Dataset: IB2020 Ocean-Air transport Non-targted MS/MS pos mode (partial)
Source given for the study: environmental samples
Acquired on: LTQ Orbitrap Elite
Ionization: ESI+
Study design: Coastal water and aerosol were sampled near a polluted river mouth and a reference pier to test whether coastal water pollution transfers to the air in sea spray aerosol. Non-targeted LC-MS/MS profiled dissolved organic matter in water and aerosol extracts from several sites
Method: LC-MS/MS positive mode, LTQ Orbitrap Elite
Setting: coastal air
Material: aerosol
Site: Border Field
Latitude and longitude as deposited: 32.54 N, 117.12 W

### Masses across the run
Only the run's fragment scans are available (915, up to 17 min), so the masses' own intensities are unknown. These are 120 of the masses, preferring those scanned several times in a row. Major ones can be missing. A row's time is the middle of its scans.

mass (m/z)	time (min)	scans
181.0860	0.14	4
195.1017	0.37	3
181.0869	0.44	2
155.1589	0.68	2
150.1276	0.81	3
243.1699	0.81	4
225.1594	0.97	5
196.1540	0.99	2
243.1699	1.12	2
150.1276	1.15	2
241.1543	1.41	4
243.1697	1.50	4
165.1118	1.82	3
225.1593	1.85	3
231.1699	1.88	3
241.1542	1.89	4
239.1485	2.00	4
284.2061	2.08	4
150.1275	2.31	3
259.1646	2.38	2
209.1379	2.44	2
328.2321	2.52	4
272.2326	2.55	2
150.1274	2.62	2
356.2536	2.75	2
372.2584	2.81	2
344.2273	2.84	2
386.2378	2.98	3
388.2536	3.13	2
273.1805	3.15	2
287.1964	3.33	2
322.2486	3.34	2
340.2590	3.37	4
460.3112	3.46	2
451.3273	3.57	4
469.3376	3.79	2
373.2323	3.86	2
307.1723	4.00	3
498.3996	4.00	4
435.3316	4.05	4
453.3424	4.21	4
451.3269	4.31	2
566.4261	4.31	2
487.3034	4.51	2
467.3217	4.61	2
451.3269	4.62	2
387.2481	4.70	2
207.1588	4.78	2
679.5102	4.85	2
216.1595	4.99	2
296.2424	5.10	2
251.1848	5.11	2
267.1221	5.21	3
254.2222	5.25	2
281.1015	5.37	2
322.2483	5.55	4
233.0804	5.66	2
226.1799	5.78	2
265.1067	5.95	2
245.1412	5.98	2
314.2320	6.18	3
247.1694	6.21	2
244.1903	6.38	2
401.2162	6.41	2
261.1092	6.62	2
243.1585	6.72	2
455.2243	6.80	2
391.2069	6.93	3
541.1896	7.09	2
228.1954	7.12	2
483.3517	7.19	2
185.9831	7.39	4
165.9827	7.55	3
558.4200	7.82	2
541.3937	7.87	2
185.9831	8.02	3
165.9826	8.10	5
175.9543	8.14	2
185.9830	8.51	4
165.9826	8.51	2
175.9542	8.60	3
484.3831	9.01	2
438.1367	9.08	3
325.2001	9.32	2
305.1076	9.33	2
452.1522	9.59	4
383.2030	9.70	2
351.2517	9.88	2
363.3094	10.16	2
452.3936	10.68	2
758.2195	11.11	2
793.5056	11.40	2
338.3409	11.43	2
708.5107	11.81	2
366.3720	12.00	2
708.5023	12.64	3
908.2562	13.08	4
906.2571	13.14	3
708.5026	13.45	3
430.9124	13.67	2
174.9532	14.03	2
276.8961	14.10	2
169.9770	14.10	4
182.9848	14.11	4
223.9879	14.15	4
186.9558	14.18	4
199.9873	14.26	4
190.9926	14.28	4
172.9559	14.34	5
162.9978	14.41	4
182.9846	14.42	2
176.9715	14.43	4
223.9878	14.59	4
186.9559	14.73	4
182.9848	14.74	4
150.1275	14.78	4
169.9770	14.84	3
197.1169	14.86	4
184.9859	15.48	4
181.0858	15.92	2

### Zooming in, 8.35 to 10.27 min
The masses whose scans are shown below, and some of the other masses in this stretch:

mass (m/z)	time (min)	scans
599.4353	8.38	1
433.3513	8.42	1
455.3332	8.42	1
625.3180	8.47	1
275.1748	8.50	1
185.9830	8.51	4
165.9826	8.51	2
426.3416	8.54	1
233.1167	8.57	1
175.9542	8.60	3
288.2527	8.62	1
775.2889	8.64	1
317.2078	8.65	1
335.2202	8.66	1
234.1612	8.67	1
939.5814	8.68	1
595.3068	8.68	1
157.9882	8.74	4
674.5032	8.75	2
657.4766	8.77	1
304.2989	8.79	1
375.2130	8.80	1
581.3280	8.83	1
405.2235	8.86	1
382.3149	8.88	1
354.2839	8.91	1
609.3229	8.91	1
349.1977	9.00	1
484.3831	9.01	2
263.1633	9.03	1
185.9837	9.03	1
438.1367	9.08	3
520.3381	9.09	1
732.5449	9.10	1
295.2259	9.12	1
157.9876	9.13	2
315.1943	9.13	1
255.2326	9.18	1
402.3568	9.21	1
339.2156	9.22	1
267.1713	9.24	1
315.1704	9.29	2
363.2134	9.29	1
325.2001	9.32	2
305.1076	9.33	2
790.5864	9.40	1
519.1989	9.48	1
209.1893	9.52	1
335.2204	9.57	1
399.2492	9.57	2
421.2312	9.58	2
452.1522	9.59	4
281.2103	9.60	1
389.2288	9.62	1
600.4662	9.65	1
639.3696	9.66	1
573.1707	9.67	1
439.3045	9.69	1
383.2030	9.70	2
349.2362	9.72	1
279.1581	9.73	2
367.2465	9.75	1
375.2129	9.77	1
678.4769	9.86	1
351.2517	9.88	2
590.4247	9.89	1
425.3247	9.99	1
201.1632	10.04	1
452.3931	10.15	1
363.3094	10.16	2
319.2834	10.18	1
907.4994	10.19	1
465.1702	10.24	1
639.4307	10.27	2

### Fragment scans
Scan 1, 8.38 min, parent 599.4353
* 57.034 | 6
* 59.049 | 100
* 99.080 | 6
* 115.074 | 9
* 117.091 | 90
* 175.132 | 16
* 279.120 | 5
C30H62O11, seen as [M+H]+. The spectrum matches PPG (10), O(CC(C)O)C(C)COC(C)COC(C)COC(C)COC(C)COC(C)COC(C)COC(C)COC(C)CO (MSI level 2). A positional isomer or stereoisomer could give the same spectrum.
Fragment ions:
  57.034 C3H5O+
  59.049 C3H7O+
  99.080 C6H11O+
  115.074 C6H11O2+
  117.091 C6H13O2+
  175.132 C9H19O3+

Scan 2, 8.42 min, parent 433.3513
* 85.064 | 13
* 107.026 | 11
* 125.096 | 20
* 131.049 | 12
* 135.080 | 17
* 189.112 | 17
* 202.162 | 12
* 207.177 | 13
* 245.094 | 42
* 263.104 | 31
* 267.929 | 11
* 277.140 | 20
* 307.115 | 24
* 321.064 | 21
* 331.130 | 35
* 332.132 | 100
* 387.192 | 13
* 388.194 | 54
Fragments with one fitting formula: 135.080 C9H11O+, 125.096 C8H13O+.

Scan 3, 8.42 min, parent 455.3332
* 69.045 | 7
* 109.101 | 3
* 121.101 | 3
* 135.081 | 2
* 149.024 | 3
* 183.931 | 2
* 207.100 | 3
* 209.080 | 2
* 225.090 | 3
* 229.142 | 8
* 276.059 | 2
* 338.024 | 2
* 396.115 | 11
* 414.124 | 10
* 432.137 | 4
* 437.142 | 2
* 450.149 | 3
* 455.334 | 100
Fragments with one fitting formula: 121.101 C9H13+, 109.101 C8H13+, 69.045 C3H5N2+.

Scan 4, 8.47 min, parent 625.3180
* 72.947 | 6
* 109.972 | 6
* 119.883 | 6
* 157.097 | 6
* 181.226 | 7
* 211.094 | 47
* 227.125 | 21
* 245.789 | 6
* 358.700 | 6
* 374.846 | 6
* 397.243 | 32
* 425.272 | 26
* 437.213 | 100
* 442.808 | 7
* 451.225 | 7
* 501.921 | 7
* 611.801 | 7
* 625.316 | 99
Best ion formula, uncertain: C30H50NaO12+.
Fragment ions:
  211.094 C9H16NaO4+
  227.125 C10H20NaO4+
  397.243 C18H37O9+
  425.272 C20H41O9+
  437.213 C21H34NaO8+
  625.316 C30H50NaO12+ (precursor)

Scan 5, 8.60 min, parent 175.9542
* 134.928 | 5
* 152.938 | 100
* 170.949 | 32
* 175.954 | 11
Reads as inorganic or metal-containing ion.

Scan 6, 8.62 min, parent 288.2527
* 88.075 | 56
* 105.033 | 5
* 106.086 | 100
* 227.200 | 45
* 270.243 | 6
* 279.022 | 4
C16H33NO3, seen as [M+H]+. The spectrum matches Lauryl diethanolamide, CCCCCCCCCCCC(=O)N(CCO)CCO (MSI level 2). The spectrum does not place double bonds or branches.
Fragment ions:
  88.075 C4H10NO+
  106.086 C4H12NO2+
  227.200 C14H27O2+ (C2H7NO lost)

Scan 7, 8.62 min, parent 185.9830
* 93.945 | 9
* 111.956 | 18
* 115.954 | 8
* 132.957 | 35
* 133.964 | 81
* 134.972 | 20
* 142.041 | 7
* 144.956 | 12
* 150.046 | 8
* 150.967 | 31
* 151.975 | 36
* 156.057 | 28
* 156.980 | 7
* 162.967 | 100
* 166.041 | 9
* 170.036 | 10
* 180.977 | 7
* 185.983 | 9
Reads as inorganic or metal-containing ion.

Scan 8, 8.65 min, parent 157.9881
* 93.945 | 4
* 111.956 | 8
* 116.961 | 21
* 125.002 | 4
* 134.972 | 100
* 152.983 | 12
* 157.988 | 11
Reads as inorganic or metal-containing ion.

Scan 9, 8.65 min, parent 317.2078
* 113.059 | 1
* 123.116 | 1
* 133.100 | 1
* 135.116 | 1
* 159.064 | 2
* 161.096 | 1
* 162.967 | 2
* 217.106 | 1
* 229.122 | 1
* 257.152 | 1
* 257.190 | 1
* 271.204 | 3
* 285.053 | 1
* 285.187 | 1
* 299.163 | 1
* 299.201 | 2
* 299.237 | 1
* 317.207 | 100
Best ion formula, uncertain: C18H30NaO3+. The call may need more than this one scan.

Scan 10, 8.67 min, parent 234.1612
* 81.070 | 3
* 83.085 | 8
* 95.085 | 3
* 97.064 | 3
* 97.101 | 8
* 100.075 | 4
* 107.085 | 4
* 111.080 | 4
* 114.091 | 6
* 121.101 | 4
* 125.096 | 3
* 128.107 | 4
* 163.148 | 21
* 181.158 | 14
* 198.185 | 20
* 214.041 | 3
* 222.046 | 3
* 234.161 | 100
Best ion formula, uncertain: C12H25ClNO+.
Fragment ions:
  81.070 C6H9+
  83.085 C6H11+
  95.085 C7H11+
  97.064 C6H9O+
  97.101 C7H13+
  100.075 C5H10NO+
  107.085 C8H11+
  111.080 C7H11O+
  114.091 C6H12NO+
  121.101 C9H13+
  125.096 C8H13O+
  128.107 C7H14NO+
  198.185 C12H24NO+ (HCl lost)
  234.161 C12H25ClNO+ (precursor)

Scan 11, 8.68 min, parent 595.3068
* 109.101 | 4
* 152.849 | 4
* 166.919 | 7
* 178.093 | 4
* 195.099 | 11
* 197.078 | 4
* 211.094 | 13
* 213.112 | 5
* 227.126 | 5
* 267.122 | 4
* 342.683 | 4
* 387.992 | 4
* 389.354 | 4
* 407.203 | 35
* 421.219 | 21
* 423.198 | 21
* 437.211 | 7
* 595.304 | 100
Best ion formula, uncertain: C29H48NaO11+.
Fragment ions:
  109.101 C8H13+
  195.099 C9H16NaO3+
  197.078 C8H14NaO4+
  213.112 C11H17O4+
  227.126 C12H19O4+
  267.122 C14H19O5+
  407.203 C20H32NaO7+
  423.198 C20H32NaO8+
  437.211 C21H34NaO8+
  595.304 C29H48NaO11+ (precursor)

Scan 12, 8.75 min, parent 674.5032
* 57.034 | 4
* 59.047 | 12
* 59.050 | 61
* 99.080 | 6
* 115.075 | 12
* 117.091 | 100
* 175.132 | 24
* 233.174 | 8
[M+NH4]+ of C33H68O12, probably PPG (11), CC(O)COC(C)COC(C)COC(C)COC(C)COC(C)COC(C)COC(C)COC(C)COC(C)COC(C)CO. Likely class: Organooxygen compounds.
Candidates for C33H68O12 [M+NH4]+, with the chance of each:
  PPG (11), CC(O)COC(C)COC(C)COC(C)COC(C)COC(C)COC(C)COC(C)COC(C)COC(C)COC(C)CO: 88%
  none of these: 12%
Fragment ions:
  57.034 C3H5O+
  59.050 C3H7O+
  99.080 C6H11O+
  115.075 C6H11O2+
  117.091 C6H13O2+
  175.132 C9H19O3+
  233.174 C12H25O4+

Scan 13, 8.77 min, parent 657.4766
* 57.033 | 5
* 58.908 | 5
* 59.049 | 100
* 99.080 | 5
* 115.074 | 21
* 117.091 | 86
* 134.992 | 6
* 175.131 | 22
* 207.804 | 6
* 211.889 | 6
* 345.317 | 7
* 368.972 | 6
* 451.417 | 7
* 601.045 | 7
Comes out with scan 12, and the two masses fit one molecule, C33H68O12, as [M+NH4]+ there and [M+H]+ here. C33H68O12, seen as [M+H]+; assigned to PPG (11), CC(O)COC(C)COC(C)COC(C)COC(C)COC(C)COC(C)COC(C)COC(C)COC(C)COC(C)CO. Likely class: Organooxygen compounds.
Candidates for C33H68O12 [M+H]+, with the chance of each:
  PPG (11), CC(O)COC(C)COC(C)COC(C)COC(C)COC(C)COC(C)COC(C)COC(C)COC(C)COC(C)CO: 91%
  none of these: 9%
Fragment ions:
  57.033 C3H5O+
  59.049 C3H7O+
  99.080 C6H11O+
  115.074 C6H11O2+
  117.091 C6H13O2+
  134.992 C3H3O6+
  175.131 C9H19O3+

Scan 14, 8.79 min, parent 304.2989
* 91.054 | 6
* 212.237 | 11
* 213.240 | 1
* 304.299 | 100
Benzododecinium, CCCCCCCCCCCC[N+](C)(C)Cc1ccccc1 or a close isomer (C21H38N, [M]+). Likely class: Benzene and substituted derivatives.
Fragment ions:
  91.054 C7H7+
  212.237 C14H30N+ (C7H8 lost)
  304.299 C21H38N+ (precursor)

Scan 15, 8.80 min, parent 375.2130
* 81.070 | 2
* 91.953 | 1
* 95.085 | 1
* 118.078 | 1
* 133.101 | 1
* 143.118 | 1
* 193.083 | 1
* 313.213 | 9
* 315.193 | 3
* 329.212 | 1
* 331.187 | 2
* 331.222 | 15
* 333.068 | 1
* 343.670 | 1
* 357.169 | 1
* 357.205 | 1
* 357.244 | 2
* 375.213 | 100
Best ion formula, uncertain: C20H32NaO5+.
Fragment ions:
  81.070 C6H9+
  95.085 C7H11+
  133.101 C10H13+
  193.083 C9H14NaO3+
  313.213 C19H30NaO2+ (CH2O3 lost)
  315.193 C18H28NaO3+ (C2H4O2 lost)
  331.187 C18H28NaO4+ (C2H4O lost)
  331.222 C19H32NaO3+ (CO2 lost)
  375.213 C20H32NaO5+ (precursor)

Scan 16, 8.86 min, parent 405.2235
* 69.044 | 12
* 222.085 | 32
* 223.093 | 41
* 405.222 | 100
C21H34NaO6+; most likely C21H34O6 as [M+Na]+. No structure assigned. A better scan would help confirm this.
Fragment ions:
  223.093 C10H16NaO4+
  405.222 C21H34NaO6+ (precursor)

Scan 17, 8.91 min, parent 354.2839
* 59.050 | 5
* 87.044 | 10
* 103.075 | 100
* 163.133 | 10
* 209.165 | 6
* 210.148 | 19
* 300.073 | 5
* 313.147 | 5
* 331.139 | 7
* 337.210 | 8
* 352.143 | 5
C17H40NO6+; most likely C17H36O6 as [M+NH4]+. No structure assigned. Likely class: Organooxygen compounds. A better scan would help confirm this.
Candidates for C17H36O6 [M+NH4]+, with the chance of each:
  CCCCOCCOCCOCOCCOCCOCCCC: 38%
  none of these: 62%
Fragment ions:
  59.050 C3H7O+
  87.044 C4H7O2+
  103.075 C5H11O2+
  163.133 C8H19O3+

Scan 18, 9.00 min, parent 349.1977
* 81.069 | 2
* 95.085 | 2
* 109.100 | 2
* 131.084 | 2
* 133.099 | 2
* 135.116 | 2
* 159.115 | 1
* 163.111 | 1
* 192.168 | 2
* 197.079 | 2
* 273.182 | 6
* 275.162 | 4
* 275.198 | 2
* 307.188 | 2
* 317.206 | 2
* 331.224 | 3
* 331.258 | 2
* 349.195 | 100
Mass differences fit C2H2O to 307.188, C2H2O3 to 275.198. Fragments with one fitting formula: 135.116 C10H15+, 95.085 C7H11+, 81.069 C6H9+.

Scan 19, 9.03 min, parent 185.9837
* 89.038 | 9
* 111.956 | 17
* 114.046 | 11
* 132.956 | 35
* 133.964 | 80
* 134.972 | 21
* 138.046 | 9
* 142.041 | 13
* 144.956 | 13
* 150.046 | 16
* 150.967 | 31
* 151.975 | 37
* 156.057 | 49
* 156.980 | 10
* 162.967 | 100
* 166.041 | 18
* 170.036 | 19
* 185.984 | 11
Reads as inorganic or metal-containing ion.

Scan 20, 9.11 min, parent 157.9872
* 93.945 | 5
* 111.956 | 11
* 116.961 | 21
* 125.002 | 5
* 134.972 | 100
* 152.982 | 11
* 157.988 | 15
Reads as inorganic or metal-containing ion.

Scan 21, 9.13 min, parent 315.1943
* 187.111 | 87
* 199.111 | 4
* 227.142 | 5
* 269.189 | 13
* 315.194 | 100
Neutral formula C20H26O3 ([M+H]+); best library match 1,4a-dimethyl-9-oxo-7-propan-2-yl-3,4,10,10a-tetrahydro-2H-phenanthrene-1-carboxylic acid, SMILES CC(C)c1ccc2c(c1)C(=O)CC1C(C)(C(=O)O)CCCC21C. Regioisomers cannot be ruled out by MS2.
Fragment ions:
  187.111 C13H15O+
  199.111 C14H15O+
  227.142 C16H19O+ (C4H8O2 lost)
  269.189 C19H25O+ (CH2O2 lost)
  315.194 C20H27O3+ (precursor)

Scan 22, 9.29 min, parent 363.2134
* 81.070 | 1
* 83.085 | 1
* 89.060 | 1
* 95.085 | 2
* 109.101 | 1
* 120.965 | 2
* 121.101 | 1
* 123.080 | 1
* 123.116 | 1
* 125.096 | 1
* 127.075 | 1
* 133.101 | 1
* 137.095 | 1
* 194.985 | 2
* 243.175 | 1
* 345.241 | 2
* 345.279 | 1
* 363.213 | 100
Best ion formula, uncertain: C19H32NaO5+. Another ion of the same compound would help confirm this.
Fragment ions:
  81.070 C6H9+
  83.085 C6H11+
  95.085 C7H11+
  109.101 C8H13+
  121.101 C9H13+
  123.080 C8H11O+
  123.116 C9H15+
  125.096 C8H13O+
  127.075 C7H11O2+
  133.101 C10H13+
  137.095 C9H13O+
  363.213 C19H32NaO5+ (precursor)

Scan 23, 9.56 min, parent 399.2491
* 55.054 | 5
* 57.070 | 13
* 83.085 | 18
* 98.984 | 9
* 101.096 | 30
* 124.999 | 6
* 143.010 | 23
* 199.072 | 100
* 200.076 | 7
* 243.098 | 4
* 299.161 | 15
C18H39O7P, seen as [M+H]+. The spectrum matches Tri(butoxyethyl)phosphate, C(C)CCOCCOP(=O)(OCCOCCCC)OCCOCCCC (MSI level 2). No standard was run, so an isomer is possible. Compound class: Organic acids and derivatives / Organic phosphoric acids and derivatives.
Fragment ions:
  57.070 C4H9+
  83.085 C6H11+
  98.984 H4O4P+
  101.096 C6H13O+
  124.999 C2H6O4P+
  143.010 C2H8O5P+
  199.072 C6H16O5P+
  243.098 C8H20O6P+
  299.161 C12H28O6P+

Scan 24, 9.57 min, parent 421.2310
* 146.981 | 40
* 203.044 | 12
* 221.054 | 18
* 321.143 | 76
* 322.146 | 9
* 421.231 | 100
Appears at about the same time as scan 23, and together they fit one molecule, C18H39O7P, as [M+H]+ there and [M+Na]+ here. That would make the ion C18H39NaO7P+.
Candidates for C18H39O7P [M+Na]+, with the chance of each:
  Tri(butoxyethyl)phosphate, CCCCOCCOP(=O)(OCCOCCCC)OCCOCCCC: 17%
  none of these: 83%
Fragment ions:
  146.981 C2H5NaO4P+
  203.044 C6H13NaO4P+
  221.054 C6H15NaO5P+
  321.143 C12H27NaO6P+
  421.231 C18H39NaO7P+ (precursor)

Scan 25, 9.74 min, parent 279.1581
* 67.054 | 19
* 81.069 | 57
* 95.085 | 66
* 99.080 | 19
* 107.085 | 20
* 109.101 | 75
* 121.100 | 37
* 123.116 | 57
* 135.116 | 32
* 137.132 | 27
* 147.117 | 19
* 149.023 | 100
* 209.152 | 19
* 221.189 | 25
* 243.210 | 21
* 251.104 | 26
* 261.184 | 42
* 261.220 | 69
C16H23O4+; most likely C16H22O4 as [M+H]+. No structure assigned.
Candidates for C16H22O4 [M+H]+, with the chance of each:
  Dibutyl phthalate, CCCCOC(=O)c1ccccc1C(=O)OCCCC: 17%
  Diisobutyl phthalate, CC(C)COC(=O)c1ccccc1C(=O)OCC(C)C: 4%
  none of these: 79%
Fragment ions:
  67.054 C5H7+
  81.069 C6H9+
  95.085 C7H11+
  99.080 C6H11O+
  107.085 C8H11+
  109.101 C8H13+
  121.100 C9H13+
  123.116 C9H15+
  135.116 C10H15+
  137.132 C10H17+
  147.117 C11H15+
  149.023 C8H5O3+
  209.152 C13H21O2+ (C3H2O2 lost)

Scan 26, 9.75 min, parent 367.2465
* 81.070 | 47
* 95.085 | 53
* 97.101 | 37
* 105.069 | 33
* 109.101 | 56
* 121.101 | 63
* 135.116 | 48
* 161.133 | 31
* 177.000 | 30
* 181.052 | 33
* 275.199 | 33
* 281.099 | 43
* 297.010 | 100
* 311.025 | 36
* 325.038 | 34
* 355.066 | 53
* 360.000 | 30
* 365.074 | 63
The ion is C21H35O5+.
Fragment ions:
  81.070 C6H9+
  95.085 C7H11+
  97.101 C7H13+
  105.069 C8H9+
  109.101 C8H13+
  121.101 C9H13+
  135.116 C10H15+
  161.133 C12H17+
  275.199 C18H27O2+ (C3H8O3 lost)

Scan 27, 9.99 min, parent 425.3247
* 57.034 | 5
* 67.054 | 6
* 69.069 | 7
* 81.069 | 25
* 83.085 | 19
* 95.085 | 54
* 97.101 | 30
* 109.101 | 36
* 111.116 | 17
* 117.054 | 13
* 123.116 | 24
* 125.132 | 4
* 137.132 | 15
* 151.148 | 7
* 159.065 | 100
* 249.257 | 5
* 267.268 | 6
Best ion formula, uncertain: C25H45O5+.
Fragment ions:
  57.034 C3H5O+
  67.054 C5H7+
  69.069 C5H9+
  81.069 C6H9+
  83.085 C6H11+
  95.085 C7H11+
  97.101 C7H13+
  109.101 C8H13+
  111.116 C8H15+
  117.054 C5H9O3+
  123.116 C9H15+
  125.132 C9H17+
  137.132 C10H17+
  151.148 C11H19+
  159.065 C7H11O4+
  249.257 C18H33+
  267.268 C18H35O+

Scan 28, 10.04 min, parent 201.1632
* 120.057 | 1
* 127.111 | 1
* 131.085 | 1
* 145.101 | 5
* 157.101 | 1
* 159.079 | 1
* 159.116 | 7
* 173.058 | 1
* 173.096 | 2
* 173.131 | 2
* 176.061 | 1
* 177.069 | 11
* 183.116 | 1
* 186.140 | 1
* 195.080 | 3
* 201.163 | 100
The ion is C15H21+.

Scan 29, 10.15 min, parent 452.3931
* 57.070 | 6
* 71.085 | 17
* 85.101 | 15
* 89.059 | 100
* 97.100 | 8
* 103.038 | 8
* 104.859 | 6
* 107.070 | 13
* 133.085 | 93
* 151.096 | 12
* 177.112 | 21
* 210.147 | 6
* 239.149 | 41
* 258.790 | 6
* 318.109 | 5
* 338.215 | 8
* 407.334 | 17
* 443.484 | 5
Likely CCCCCCCCCCCCCCOCCOCCOCCOCCOCCO or a close isomer (C24H50O6, [M+NH4]+). Likely class: Organooxygen compounds.
Fragment ions:
  57.070 C4H9+
  71.085 C5H11+
  85.101 C6H13+
  97.100 C7H13+
  103.038 C4H7O3+
  107.070 C4H11O3+
  151.096 C6H15O4+
  210.147 C12H20NO2+
  239.149 C10H23O6+
  407.334 C22H47O6+ (C2H7N lost)

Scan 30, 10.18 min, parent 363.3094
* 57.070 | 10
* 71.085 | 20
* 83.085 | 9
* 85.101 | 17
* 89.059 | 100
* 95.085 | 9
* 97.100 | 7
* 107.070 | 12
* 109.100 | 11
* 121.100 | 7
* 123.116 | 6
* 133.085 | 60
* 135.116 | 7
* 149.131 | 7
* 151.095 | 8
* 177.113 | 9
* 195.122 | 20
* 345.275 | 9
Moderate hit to 3,6,9,12-Tetraoxatetracosan-1-ol, CCCCCCCCCCCCOCCOCCOCCOCCO; C20H42O5 as [M+H]+. The formula is firmer than the structure. Chain isomers are possible.
Fragment ions:
  57.070 C4H9+
  71.085 C5H11+
  83.085 C6H11+
  85.101 C6H13+
  97.100 C7H13+
  107.070 C4H11O3+
  151.095 C6H15O4+
  195.122 C8H19O5+

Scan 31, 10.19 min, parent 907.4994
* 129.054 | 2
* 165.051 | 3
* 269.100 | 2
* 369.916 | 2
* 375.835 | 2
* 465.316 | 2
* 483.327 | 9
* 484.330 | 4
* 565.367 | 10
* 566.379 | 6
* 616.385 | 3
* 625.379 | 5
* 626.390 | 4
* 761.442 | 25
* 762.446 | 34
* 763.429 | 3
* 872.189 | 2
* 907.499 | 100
Best ion formula, uncertain: C46H76NaO16+.
Fragment ions:
  129.054 C6H9O3+
  165.051 C7H10NaO3+
  465.316 C25H46NaO6+
  483.327 C25H48NaO7+
  565.367 C30H54NaO8+
  625.379 C30H57O13+
  761.442 C40H66NaO12+
  907.499 C46H76NaO16+ (precursor)

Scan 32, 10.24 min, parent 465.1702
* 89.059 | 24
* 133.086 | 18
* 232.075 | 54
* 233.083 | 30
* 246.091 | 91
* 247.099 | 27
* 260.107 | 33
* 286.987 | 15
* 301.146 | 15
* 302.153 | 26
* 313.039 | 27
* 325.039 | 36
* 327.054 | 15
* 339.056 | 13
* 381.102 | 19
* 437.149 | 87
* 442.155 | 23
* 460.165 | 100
Reads as metal adduct ion.

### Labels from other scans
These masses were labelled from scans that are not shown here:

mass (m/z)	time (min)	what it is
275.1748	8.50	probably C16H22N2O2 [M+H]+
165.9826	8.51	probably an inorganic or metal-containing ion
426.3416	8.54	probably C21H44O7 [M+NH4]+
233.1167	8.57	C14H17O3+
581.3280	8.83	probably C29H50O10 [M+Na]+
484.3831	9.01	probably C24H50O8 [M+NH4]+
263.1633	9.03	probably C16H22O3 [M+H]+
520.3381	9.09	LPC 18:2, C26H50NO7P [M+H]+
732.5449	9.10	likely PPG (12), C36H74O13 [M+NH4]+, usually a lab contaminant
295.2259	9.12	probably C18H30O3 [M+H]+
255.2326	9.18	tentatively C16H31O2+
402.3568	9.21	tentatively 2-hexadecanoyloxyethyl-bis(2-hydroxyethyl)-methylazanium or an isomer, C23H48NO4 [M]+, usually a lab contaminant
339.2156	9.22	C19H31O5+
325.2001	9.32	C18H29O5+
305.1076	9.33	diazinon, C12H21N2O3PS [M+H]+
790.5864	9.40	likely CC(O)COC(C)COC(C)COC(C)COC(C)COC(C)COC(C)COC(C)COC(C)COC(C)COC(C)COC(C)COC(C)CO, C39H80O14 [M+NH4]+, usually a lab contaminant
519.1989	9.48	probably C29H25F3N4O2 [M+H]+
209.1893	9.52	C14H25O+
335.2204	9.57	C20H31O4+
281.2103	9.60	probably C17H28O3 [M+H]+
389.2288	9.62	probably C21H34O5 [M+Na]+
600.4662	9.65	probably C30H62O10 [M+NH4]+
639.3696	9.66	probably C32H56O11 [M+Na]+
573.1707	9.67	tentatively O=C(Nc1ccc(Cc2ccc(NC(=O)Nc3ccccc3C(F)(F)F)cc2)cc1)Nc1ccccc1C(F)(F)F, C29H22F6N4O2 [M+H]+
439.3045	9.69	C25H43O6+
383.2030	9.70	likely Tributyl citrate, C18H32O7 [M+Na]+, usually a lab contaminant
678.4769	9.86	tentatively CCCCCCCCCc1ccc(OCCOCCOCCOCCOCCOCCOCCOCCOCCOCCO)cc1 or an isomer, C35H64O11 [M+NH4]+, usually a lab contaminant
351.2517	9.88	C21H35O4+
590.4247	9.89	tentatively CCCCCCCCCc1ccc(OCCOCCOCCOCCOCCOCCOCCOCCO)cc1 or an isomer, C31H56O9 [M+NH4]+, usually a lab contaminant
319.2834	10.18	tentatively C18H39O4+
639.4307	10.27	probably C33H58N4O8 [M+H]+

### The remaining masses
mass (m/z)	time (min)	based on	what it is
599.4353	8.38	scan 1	putatively PPG (10), C30H62O11 [M+H]+, usually a lab contaminant
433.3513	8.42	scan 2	unassigned
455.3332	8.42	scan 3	unassigned
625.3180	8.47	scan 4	tentatively C30H50NaO12+
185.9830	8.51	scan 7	probably an inorganic or metal-containing ion
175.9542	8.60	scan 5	probably an inorganic or metal-containing ion
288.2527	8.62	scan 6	putatively Lauryl diethanolamide or an isomer, C16H33NO3 [M+H]+, usually a lab contaminant
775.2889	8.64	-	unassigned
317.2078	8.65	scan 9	tentatively C18H30NaO3+
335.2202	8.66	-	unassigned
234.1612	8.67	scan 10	tentatively C12H25ClNO+
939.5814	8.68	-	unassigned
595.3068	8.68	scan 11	tentatively C29H48NaO11+
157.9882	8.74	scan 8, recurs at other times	probably an inorganic or metal-containing ion (perhaps background, or a peak's tail)
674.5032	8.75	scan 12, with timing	probably [M+NH4]+ of the molecule that gives 657.4766 (PPG (11)), usually a lab contaminant
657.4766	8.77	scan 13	PPG (11), C33H68O12 [M+H]+, usually a lab contaminant
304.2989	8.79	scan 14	Benzododecinium or an isomer, C21H38N [M]+, usually a lab contaminant
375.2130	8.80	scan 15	tentatively C20H32NaO5+
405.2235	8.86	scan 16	probably C21H34O6 [M+Na]+
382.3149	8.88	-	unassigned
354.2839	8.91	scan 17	probably C17H36O6 [M+NH4]+
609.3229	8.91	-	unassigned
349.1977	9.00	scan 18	unassigned
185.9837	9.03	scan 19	probably an inorganic or metal-containing ion
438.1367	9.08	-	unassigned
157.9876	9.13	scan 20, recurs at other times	probably an inorganic or metal-containing ion (perhaps background, or a peak's tail)
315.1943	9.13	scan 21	putatively 1,4a-dimethyl-9-oxo-7-propan-2-yl-3,4,10,10a-tetrahydro-2H-phenanthrene-1-carboxylic acid, C20H26O3 [M+H]+
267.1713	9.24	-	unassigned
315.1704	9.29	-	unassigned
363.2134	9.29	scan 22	tentatively C19H32NaO5+
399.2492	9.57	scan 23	putatively Tri(butoxyethyl)phosphate, C18H39O7P [M+H]+, usually a lab contaminant
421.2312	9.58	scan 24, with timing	probably [M+Na]+ of the molecule that gives 399.2492 (putatively Tri(butoxyethyl)phosphate), usually a lab contaminant
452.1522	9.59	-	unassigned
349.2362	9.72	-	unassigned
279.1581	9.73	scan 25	probably C16H22O4 [M+H]+
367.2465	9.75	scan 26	C21H35O5+
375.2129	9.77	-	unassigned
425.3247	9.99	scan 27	tentatively C25H45O5+
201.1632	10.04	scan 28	probably C15H21+
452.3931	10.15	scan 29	likely CCCCCCCCCCCCCCOCCOCCOCCOCCOCCO or an isomer, C24H50O6 [M+NH4]+, usually a lab contaminant
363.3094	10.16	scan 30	tentatively 3,6,9,12-Tetraoxatetracosan-1-ol or an isomer, C20H42O5 [M+H]+, usually a lab contaminant
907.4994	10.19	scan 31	tentatively C46H76NaO16+
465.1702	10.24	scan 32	probably a metal adduct ion

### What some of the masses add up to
- At 8.77 min, 2 masses probably come from one molecule, PPG (11) (C33H68O12), usually a lab contaminant: 657.4766 [M+H]+ and 674.5032 [M+NH4]+.
- At 9.57 min, 2 masses probably come from one molecule, putatively Tri(butoxyethyl)phosphate (C18H39O7P), usually a lab contaminant: 399.2492 [M+H]+ and 421.2312 [M+Na]+.